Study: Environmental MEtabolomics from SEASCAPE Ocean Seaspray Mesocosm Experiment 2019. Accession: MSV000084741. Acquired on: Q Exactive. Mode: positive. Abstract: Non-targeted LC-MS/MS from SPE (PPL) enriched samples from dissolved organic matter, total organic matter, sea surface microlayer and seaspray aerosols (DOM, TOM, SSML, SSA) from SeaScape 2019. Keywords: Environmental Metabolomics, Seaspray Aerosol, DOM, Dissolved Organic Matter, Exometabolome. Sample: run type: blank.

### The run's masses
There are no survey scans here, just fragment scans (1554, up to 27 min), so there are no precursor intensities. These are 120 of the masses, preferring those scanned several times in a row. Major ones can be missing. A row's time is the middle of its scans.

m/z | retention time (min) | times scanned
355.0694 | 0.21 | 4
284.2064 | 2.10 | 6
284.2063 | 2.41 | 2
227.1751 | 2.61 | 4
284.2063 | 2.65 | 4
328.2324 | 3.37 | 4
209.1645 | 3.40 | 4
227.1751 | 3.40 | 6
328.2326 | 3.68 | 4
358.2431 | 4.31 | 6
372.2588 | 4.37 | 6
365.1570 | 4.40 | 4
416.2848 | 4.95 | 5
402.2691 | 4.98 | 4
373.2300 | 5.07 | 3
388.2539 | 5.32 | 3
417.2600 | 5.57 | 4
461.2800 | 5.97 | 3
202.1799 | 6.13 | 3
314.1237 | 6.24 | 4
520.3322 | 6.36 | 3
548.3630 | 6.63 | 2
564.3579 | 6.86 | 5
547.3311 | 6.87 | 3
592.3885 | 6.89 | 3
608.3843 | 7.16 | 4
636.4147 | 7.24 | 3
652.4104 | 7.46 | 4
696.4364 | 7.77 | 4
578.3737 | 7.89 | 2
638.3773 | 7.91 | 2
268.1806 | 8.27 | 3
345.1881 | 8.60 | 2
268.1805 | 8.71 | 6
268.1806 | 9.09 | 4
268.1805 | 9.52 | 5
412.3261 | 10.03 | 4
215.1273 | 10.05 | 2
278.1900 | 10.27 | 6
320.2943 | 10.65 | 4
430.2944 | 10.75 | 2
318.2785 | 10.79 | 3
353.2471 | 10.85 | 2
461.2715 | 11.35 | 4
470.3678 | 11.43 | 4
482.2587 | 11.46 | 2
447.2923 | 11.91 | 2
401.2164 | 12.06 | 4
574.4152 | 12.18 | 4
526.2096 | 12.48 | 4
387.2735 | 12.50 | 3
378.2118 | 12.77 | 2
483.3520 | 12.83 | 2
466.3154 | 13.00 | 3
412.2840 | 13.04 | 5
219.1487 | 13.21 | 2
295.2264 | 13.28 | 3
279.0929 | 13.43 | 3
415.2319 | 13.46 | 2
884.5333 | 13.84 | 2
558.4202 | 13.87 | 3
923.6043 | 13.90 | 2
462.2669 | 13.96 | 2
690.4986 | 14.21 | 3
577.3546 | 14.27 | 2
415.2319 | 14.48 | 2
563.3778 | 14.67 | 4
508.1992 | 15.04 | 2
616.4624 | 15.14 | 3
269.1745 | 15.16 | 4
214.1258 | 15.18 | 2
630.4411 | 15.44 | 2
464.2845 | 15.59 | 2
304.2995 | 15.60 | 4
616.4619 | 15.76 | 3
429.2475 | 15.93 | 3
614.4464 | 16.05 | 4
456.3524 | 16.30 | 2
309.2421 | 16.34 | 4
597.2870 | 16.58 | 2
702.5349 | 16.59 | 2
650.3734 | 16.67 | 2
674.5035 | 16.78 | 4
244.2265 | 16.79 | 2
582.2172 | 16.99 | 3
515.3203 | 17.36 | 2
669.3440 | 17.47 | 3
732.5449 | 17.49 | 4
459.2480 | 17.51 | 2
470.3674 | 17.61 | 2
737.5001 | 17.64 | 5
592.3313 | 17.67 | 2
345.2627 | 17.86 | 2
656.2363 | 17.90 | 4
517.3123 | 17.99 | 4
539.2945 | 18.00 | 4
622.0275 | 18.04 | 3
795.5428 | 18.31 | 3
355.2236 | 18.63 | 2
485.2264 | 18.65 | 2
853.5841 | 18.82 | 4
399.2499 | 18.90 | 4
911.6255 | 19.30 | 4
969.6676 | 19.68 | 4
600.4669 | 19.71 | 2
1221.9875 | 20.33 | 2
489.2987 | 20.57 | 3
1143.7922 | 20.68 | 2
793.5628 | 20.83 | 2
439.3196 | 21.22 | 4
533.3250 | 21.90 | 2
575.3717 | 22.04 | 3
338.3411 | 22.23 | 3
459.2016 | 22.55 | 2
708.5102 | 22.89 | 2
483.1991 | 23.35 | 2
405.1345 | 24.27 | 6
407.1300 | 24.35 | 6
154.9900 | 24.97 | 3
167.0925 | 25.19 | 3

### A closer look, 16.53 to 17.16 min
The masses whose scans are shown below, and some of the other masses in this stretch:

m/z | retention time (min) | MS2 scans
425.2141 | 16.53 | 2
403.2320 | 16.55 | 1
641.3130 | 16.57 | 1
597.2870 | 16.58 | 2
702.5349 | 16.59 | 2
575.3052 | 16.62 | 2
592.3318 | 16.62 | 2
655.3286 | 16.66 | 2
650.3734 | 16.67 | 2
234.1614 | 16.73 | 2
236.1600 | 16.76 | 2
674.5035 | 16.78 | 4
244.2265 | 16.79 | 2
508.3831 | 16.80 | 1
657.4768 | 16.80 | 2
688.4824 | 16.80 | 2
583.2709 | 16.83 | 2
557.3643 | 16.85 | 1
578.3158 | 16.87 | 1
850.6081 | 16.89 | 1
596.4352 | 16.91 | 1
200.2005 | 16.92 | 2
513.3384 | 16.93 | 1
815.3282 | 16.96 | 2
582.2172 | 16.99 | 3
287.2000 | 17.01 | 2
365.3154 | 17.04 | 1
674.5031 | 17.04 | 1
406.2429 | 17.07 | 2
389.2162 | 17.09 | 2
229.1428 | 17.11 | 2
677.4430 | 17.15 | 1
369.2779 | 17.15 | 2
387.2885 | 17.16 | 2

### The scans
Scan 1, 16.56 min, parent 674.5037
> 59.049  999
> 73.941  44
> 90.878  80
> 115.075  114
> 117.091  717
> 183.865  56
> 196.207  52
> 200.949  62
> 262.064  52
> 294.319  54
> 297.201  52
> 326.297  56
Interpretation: [M+NH4]+ of C33H68O12, probably PPG (11), CC(O)COC(C)COC(C)COC(C)COC(C)COC(C)COC(C)COC(C)COC(C)COC(C)COC(C)CO. Likely class: Organooxygen compounds.
Possible structures for C33H68O12 [M+NH4]+ (probability):
PPG (11), CC(O)COC(C)COC(C)COC(C)COC(C)COC(C)COC(C)COC(C)COC(C)COC(C)COC(C)CO (0.90)
none of these (0.10)
Peak formulas, by exact mass:
59.049: C3H7O+
115.075: C6H11O2+
117.091: C6H13O2+

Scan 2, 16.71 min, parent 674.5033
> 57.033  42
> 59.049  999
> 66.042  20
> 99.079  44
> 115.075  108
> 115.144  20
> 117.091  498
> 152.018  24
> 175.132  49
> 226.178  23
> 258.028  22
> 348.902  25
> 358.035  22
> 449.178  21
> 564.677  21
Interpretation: PPG (11), CC(O)COC(C)COC(C)COC(C)COC(C)COC(C)COC(C)COC(C)COC(C)COC(C)COC(C)CO; C33H68O12, [M+NH4]+. No standard was run. Likely class: Organooxygen compounds.
Possible structures for C33H68O12 [M+NH4]+ (probability):
PPG (11), CC(O)COC(C)COC(C)COC(C)COC(C)COC(C)COC(C)COC(C)COC(C)COC(C)COC(C)CO (0.93)
none of these (0.07)
Peak formulas, by exact mass:
57.033: C3H5O+
59.049: C3H7O+
99.079: C6H11O+
115.075: C6H11O2+
117.091: C6H13O2+
175.132: C9H19O3+

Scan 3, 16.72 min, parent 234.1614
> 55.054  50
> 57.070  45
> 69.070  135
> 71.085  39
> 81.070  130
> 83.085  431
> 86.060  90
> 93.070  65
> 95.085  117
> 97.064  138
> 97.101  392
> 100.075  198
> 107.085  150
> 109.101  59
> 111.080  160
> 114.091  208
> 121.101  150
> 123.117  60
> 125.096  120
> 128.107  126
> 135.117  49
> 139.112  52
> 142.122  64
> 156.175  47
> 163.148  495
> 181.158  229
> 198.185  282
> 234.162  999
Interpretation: Ion formula probably C12H25ClNO+.
Peak formulas, by exact mass:
55.054: C4H7+
57.070: C4H9+
69.070: C5H9+
71.085: C5H11+
81.070: C6H9+
83.085: C6H11+
86.060: C4H8NO+
93.070: C7H9+
95.085: C7H11+
97.064: C6H9O+
97.101: C7H13+
100.075: C5H10NO+
107.085: C8H11+
109.101: C8H13+
111.080: C7H11O+
114.091: C6H12NO+
121.101: C9H13+
123.117: C9H15+
125.096: C8H13O+
128.107: C7H14NO+
142.122: C8H16NO+ (C4H9Cl lost)
156.175: C10H22N+ (C2H3ClO lost)
198.185: C12H24NO+ (HCl lost)
234.162: C12H25ClNO+ precursor

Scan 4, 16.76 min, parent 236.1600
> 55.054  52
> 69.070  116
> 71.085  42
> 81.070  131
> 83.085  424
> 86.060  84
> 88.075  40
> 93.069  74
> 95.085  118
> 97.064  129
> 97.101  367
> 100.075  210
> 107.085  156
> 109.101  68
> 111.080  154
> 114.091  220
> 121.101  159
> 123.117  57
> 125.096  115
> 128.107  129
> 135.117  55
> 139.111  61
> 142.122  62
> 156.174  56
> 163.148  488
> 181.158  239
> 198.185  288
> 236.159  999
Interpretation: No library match. Formula: undetermined. Fragments with one fitting formula: 163.148 C12H19+, 156.174 C10H22N+, 142.122 C8H16NO+, 139.111 C9H15O+, 128.107 C7H14NO+, 125.096 C8H13O+, 123.117 C9H15+, 114.091 C6H12NO+, 111.080 C7H11O+, 109.101 C8H13+, 100.075 C5H10NO+, 97.101 C7H13+, 97.064 C6H9O+, 95.085 C7H11+, 88.075 C4H10NO+, 86.060 C4H8NO+, 83.085 C6H11+, 81.070 C6H9+, 71.085 C5H11+, 69.070 C5H9+, 55.054 C4H7+.

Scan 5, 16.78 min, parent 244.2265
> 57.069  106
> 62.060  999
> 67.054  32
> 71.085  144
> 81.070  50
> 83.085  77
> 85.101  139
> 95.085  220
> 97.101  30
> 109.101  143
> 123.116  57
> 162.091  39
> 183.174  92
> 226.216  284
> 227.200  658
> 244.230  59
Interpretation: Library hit: N-lauroylethanolamine; C14H29NO2; [M+H]+; CCCCCCCCCCCC(=O)NCCO. Chain, branch and double-bond positions are not determined. (Organic nitrogen compounds / Organonitrogen compounds).
Peak formulas, by exact mass:
57.069: C4H9+
62.060: C2H8NO+
67.054: C5H7+
71.085: C5H11+
81.070: C6H9+
83.085: C6H11+
85.101: C6H13+
95.085: C7H11+
97.101: C7H13+
109.101: C8H13+
123.116: C9H15+
183.174: C12H23O+ (C2H7NO lost)
226.216: C14H28NO+ (H2O lost)
227.200: C14H27O2+ (NH3 lost)

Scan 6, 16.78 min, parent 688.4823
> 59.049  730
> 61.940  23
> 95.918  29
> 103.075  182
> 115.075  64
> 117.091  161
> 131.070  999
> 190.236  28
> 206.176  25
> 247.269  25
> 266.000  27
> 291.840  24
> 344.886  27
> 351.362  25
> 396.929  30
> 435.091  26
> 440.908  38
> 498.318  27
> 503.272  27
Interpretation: Likely formula C33H66O13 ([M+NH4]+, ion C33H70NO13+). Likely class: Organooxygen compounds.
Possible structures for C33H66O13 [M+NH4]+ (probability):
CC(O)COC(C)COC(C)COC(C)COC(C)COC(C)COC(C)COC(C)COC(C)COC(C)COC(C)C(=O)O (in silico) (0.10)
CC(O)COC(C)COC(C)COC(C)COC(C)COC(C)COC(C)COC(C)COC(C)COC(C)COCCC(=O)O (0.08)
none of these (0.82)
Peak formulas, by exact mass:
59.049: C3H7O+
103.075: C5H11O2+
115.075: C6H11O2+
117.091: C6H13O2+
131.070: C6H11O3+

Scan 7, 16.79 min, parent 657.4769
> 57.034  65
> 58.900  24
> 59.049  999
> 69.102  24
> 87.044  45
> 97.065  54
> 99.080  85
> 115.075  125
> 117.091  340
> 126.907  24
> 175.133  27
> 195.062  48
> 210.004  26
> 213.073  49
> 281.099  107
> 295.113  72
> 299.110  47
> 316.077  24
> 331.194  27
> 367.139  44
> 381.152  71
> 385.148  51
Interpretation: [M+H]+ of C33H68O12, probably PPG (11), CC(O)COC(C)COC(C)COC(C)COC(C)COC(C)COC(C)COC(C)COC(C)COC(C)COC(C)CO. Likely class: Organooxygen compounds.
Possible structures for C33H68O12 [M+H]+ (probability):
PPG (11), CC(O)COC(C)COC(C)COC(C)COC(C)COC(C)COC(C)COC(C)COC(C)COC(C)COC(C)CO (0.85)
none of these (0.15)
Peak formulas, by exact mass:
57.034: C3H5O+
59.049: C3H7O+
87.044: C4H7O2+
97.065: C6H9O+
99.080: C6H11O+
115.075: C6H11O2+
117.091: C6H13O2+

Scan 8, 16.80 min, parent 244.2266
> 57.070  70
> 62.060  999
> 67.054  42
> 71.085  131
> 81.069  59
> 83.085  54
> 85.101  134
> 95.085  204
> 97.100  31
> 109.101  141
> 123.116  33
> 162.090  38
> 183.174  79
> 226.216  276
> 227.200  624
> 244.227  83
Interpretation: C14H29NO2, seen as [M+H]+. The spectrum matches N-lauroylethanolamine, CCCCCCCCCCCC(=O)NCCO (MSI level 2). The spectrum does not place double bonds or branches. Compound class: Organonitrogen compounds.
Peak formulas, by exact mass:
57.070: C4H9+
62.060: C2H8NO+
67.054: C5H7+
71.085: C5H11+
81.069: C6H9+
83.085: C6H11+
85.101: C6H13+
95.085: C7H11+
97.100: C7H13+
109.101: C8H13+
123.116: C9H15+
183.174: C12H23O+ (C2H7NO lost)
226.216: C14H28NO+ (H2O lost)
227.200: C14H27O2+ (NH3 lost)
244.227: C14H30NO2+ precursor

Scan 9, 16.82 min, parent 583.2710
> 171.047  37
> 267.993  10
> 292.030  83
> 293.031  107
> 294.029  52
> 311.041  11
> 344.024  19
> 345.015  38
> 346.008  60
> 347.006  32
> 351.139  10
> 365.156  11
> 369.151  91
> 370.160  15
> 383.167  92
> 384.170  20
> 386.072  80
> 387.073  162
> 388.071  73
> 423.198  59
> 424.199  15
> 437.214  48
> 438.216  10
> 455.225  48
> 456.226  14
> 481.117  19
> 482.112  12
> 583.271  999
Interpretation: The ion is C27H44NaO12+. A better scan would help confirm this.

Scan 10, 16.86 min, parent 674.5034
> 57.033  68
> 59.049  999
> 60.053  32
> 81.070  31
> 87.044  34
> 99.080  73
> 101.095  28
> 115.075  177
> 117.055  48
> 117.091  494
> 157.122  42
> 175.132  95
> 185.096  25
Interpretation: PPG (11), CC(O)COC(C)COC(C)COC(C)COC(C)COC(C)COC(C)COC(C)COC(C)COC(C)COC(C)CO; C33H68O12, [M+NH4]+. No standard was run. Likely class: Organooxygen compounds.
Possible structures for C33H68O12 [M+NH4]+ (probability):
PPG (11), CC(O)COC(C)COC(C)COC(C)COC(C)COC(C)COC(C)COC(C)COC(C)COC(C)COC(C)CO (0.92)
none of these (0.08)
Peak formulas, by exact mass:
57.033: C3H5O+
59.049: C3H7O+
99.080: C6H11O+
115.075: C6H11O2+
117.055: C5H9O3+
117.091: C6H13O2+
157.122: C9H17O2+
175.132: C9H19O3+

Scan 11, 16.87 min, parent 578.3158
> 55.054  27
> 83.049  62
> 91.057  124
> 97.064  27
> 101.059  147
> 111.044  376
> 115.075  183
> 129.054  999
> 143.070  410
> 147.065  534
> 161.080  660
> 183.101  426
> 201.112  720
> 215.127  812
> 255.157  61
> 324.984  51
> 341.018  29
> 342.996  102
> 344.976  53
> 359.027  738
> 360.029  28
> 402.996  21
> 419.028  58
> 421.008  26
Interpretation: Likely formula C27H44O12 ([M+NH4]+, ion C27H48NO12+). Likely class: Carboxylic acids and derivatives.
Possible structures for C27H44O12 [M+NH4]+ (probability):
COC(=O)CCCCC(=O)OCCCCOC(=O)CCCCC(=O)OCCCCOC(=O)CCCCC(=O)O (in silico) (0.15)
none of these (0.85)
Peak formulas, by exact mass:
83.049: C5H7O+
101.059: C5H9O2+
111.044: C6H7O2+
115.075: C6H11O2+
129.054: C6H9O3+
143.070: C7H11O3+
147.065: C6H11O4+
161.080: C7H13O4+
183.101: C10H15O3+
201.112: C10H17O4+
215.127: C11H19O4+
255.157: C14H23O4+

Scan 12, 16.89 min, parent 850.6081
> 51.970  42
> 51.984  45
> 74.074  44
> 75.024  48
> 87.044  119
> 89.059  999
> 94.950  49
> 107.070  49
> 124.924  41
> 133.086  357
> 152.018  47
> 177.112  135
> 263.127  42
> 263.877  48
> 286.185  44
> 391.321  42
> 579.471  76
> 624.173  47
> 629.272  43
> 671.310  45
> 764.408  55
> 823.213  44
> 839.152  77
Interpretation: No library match. Formula: undetermined. Fragments with one fitting formula: 133.086 C6H13O3+, 89.059 C4H9O2+, 87.044 C4H7O2+. Possible markers: 133.086 (polyethylene glycol unit), 89.059 (polyethylene glycol unit).

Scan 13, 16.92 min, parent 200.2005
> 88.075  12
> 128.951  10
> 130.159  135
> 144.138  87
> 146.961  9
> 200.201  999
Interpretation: Likely formula C12H25NO ([M+H]+, ion C12H26NO+).
Possible structures for C12H25NO [M+H]+ (probability):
N,N-dibutylbutanamide, CCCCN(CCCC)C(=O)CCC (0.28)
N,N-dibutyl-2-methylpropanamide, CCCCN(CCCC)C(=O)C(C)C (0.14)
none of these (0.58)
Peak formulas, by exact mass:
88.075: C4H10NO+
130.159: C8H20N+ (C4H6O lost)
144.138: C8H18NO+ (C4H8 lost)
200.201: C12H26NO+ precursor

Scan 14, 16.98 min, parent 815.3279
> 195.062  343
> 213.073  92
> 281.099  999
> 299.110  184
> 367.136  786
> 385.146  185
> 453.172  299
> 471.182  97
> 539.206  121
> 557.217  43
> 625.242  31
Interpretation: [M+Na]+ of C36H56O19, probably CC(O)CC(=O)OC(C)CC(=O)OC(C)CC(=O)OC(C)CC(=O)OC(C)CC(=O)OC(C)CC(=O)OC(C)CC(=O)OC(C)CC(=O)OC(C)CC(=O)O. Likely class: Carboxylic acids and derivatives.
Possible structures for C36H56O19 [M+Na]+ (probability):
CC(O)CC(=O)OC(C)CC(=O)OC(C)CC(=O)OC(C)CC(=O)OC(C)CC(=O)OC(C)CC(=O)OC(C)CC(=O)OC(C)CC(=O)OC(C)CC(=O)O (0.79)
none of these (0.21)
Peak formulas, by exact mass:
195.062: C8H12NaO4+
213.073: C8H14NaO5+
281.099: C12H18NaO6+
299.110: C12H20NaO7+
367.136: C16H24NaO8+
385.146: C16H26NaO9+
453.172: C20H30NaO10+
471.182: C20H32NaO11+

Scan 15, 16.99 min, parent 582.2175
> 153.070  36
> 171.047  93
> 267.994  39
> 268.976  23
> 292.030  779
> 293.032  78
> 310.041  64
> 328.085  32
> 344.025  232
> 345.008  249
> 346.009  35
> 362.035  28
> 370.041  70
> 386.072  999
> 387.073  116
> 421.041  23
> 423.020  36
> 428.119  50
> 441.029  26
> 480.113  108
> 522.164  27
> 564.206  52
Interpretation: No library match. Formula: undetermined.

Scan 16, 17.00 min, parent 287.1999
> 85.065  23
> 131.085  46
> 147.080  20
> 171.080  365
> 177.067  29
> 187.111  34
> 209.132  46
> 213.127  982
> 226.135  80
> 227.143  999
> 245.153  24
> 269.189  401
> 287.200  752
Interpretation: The ion is C19H27O2+. Likely class: Prenol lipids.
Peak formulas, by exact mass:
131.085: C10H11+
171.080: C12H11O+
209.132: C16H17+
213.127: C15H17O+ (C4H10O lost)
227.143: C16H19O+ (C3H8O lost)
269.189: C19H25O+ (H2O lost)
287.200: C19H27O2+ precursor

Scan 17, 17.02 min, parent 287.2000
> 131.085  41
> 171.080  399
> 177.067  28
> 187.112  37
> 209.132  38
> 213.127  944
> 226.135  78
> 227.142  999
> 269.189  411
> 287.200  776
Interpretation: The ion is C19H27O2+. Likely class: Prenol lipids.
Peak formulas, by exact mass:
131.085: C10H11+
171.080: C12H11O+
213.127: C15H17O+ (C4H10O lost)
227.142: C16H19O+ (C3H8O lost)
269.189: C19H25O+ (H2O lost)
287.200: C19H27O2+ precursor

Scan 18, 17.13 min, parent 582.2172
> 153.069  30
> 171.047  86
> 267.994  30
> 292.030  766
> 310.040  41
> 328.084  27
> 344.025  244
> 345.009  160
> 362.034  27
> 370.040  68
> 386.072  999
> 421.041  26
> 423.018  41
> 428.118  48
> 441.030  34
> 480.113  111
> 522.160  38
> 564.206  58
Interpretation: Formula only (level 4): C27H26F3N9O3, [M+H]+.
Peak formulas, by exact mass:
171.047: C6H5F2N4+
480.113: C21H13F3N9O2+
564.206: C27H25F3N9O2+ (H2O lost)

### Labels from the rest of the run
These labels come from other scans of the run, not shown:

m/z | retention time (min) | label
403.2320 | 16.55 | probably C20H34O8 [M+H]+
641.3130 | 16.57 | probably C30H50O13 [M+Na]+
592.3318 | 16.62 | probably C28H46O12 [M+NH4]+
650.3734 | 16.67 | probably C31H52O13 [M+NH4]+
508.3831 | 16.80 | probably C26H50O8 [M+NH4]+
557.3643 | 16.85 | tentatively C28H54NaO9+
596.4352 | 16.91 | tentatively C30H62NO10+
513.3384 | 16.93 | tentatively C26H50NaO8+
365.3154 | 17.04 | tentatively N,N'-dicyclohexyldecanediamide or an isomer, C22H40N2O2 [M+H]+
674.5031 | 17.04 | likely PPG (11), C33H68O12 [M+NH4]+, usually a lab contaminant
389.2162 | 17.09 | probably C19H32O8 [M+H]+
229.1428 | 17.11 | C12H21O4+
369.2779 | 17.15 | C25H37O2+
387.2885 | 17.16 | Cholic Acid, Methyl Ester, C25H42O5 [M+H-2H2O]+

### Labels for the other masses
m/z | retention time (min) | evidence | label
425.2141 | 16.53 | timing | probably [M+Na]+ of the molecule that gives 403.2320 (C20H34O8)
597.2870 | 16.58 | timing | probably [M+Na]+ of the molecule that gives 592.3318 (C28H46O12)
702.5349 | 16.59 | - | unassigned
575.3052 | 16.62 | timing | probably [M+H]+ of the molecule that gives 592.3318 (C28H46O12)
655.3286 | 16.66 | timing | probably [M+Na]+ of the molecule that gives 650.3734 (C31H52O13)
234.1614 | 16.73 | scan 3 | tentatively C12H25ClNO+
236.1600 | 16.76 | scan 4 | unassigned
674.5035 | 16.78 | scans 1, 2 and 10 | likely PPG (11), C33H68O12 [M+NH4]+, usually a lab contaminant
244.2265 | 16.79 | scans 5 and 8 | putatively N-lauroylethanolamine or an isomer, C14H29NO2 [M+H]+
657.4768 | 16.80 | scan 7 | likely PPG (11), C33H68O12 [M+H]+, usually a lab contaminant
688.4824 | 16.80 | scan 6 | probably C33H66O13 [M+NH4]+
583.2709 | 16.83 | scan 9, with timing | probably [M+Na]+ of the molecule that gives 578.3158 (C27H44O12)
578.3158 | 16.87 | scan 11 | probably C27H44O12 [M+NH4]+
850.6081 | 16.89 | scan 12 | unassigned
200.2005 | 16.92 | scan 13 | probably C12H25NO [M+H]+
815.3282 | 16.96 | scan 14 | likely CC(O)CC(=O)OC(C)CC(=O)OC(C)CC(=O)OC(C)CC(=O)OC(C)CC(=O)OC(C)CC(=O)OC(C)CC(=O)OC(C)CC(=O)OC(C)CC(=O)O, C36H56O19 [M+Na]+, usually a lab contaminant
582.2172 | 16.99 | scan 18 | probably C27H26F3N9O3 [M+H]+
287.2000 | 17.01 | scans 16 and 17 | C19H27O2+
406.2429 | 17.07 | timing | probably [M+NH4]+ of the molecule that gives 389.2162 (C19H32O8)
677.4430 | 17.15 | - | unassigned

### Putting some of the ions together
- At 16.55 min, 2 masses probably come from one molecule, C20H34O8: 403.2320 [M+H]+ and 425.2141 [M+Na]+.
- At 16.62 min, 3 masses probably come from one molecule, C28H46O12: 592.3318 [M+NH4]+, 575.3052 [M+H]+ and 597.2870 [M+Na]+.
- At 16.67 min, 2 masses probably come from one molecule, C31H52O13: 650.3734 [M+NH4]+ and 655.3286 [M+Na]+.
- At 16.87 min, 2 masses probably come from one molecule, C27H44O12: 578.3158 [M+NH4]+ and 583.2709 [M+Na]+.
- At 17.09 min, 2 masses probably come from one molecule, C19H32O8: 389.2162 [M+H]+ and 406.2429 [M+NH4]+.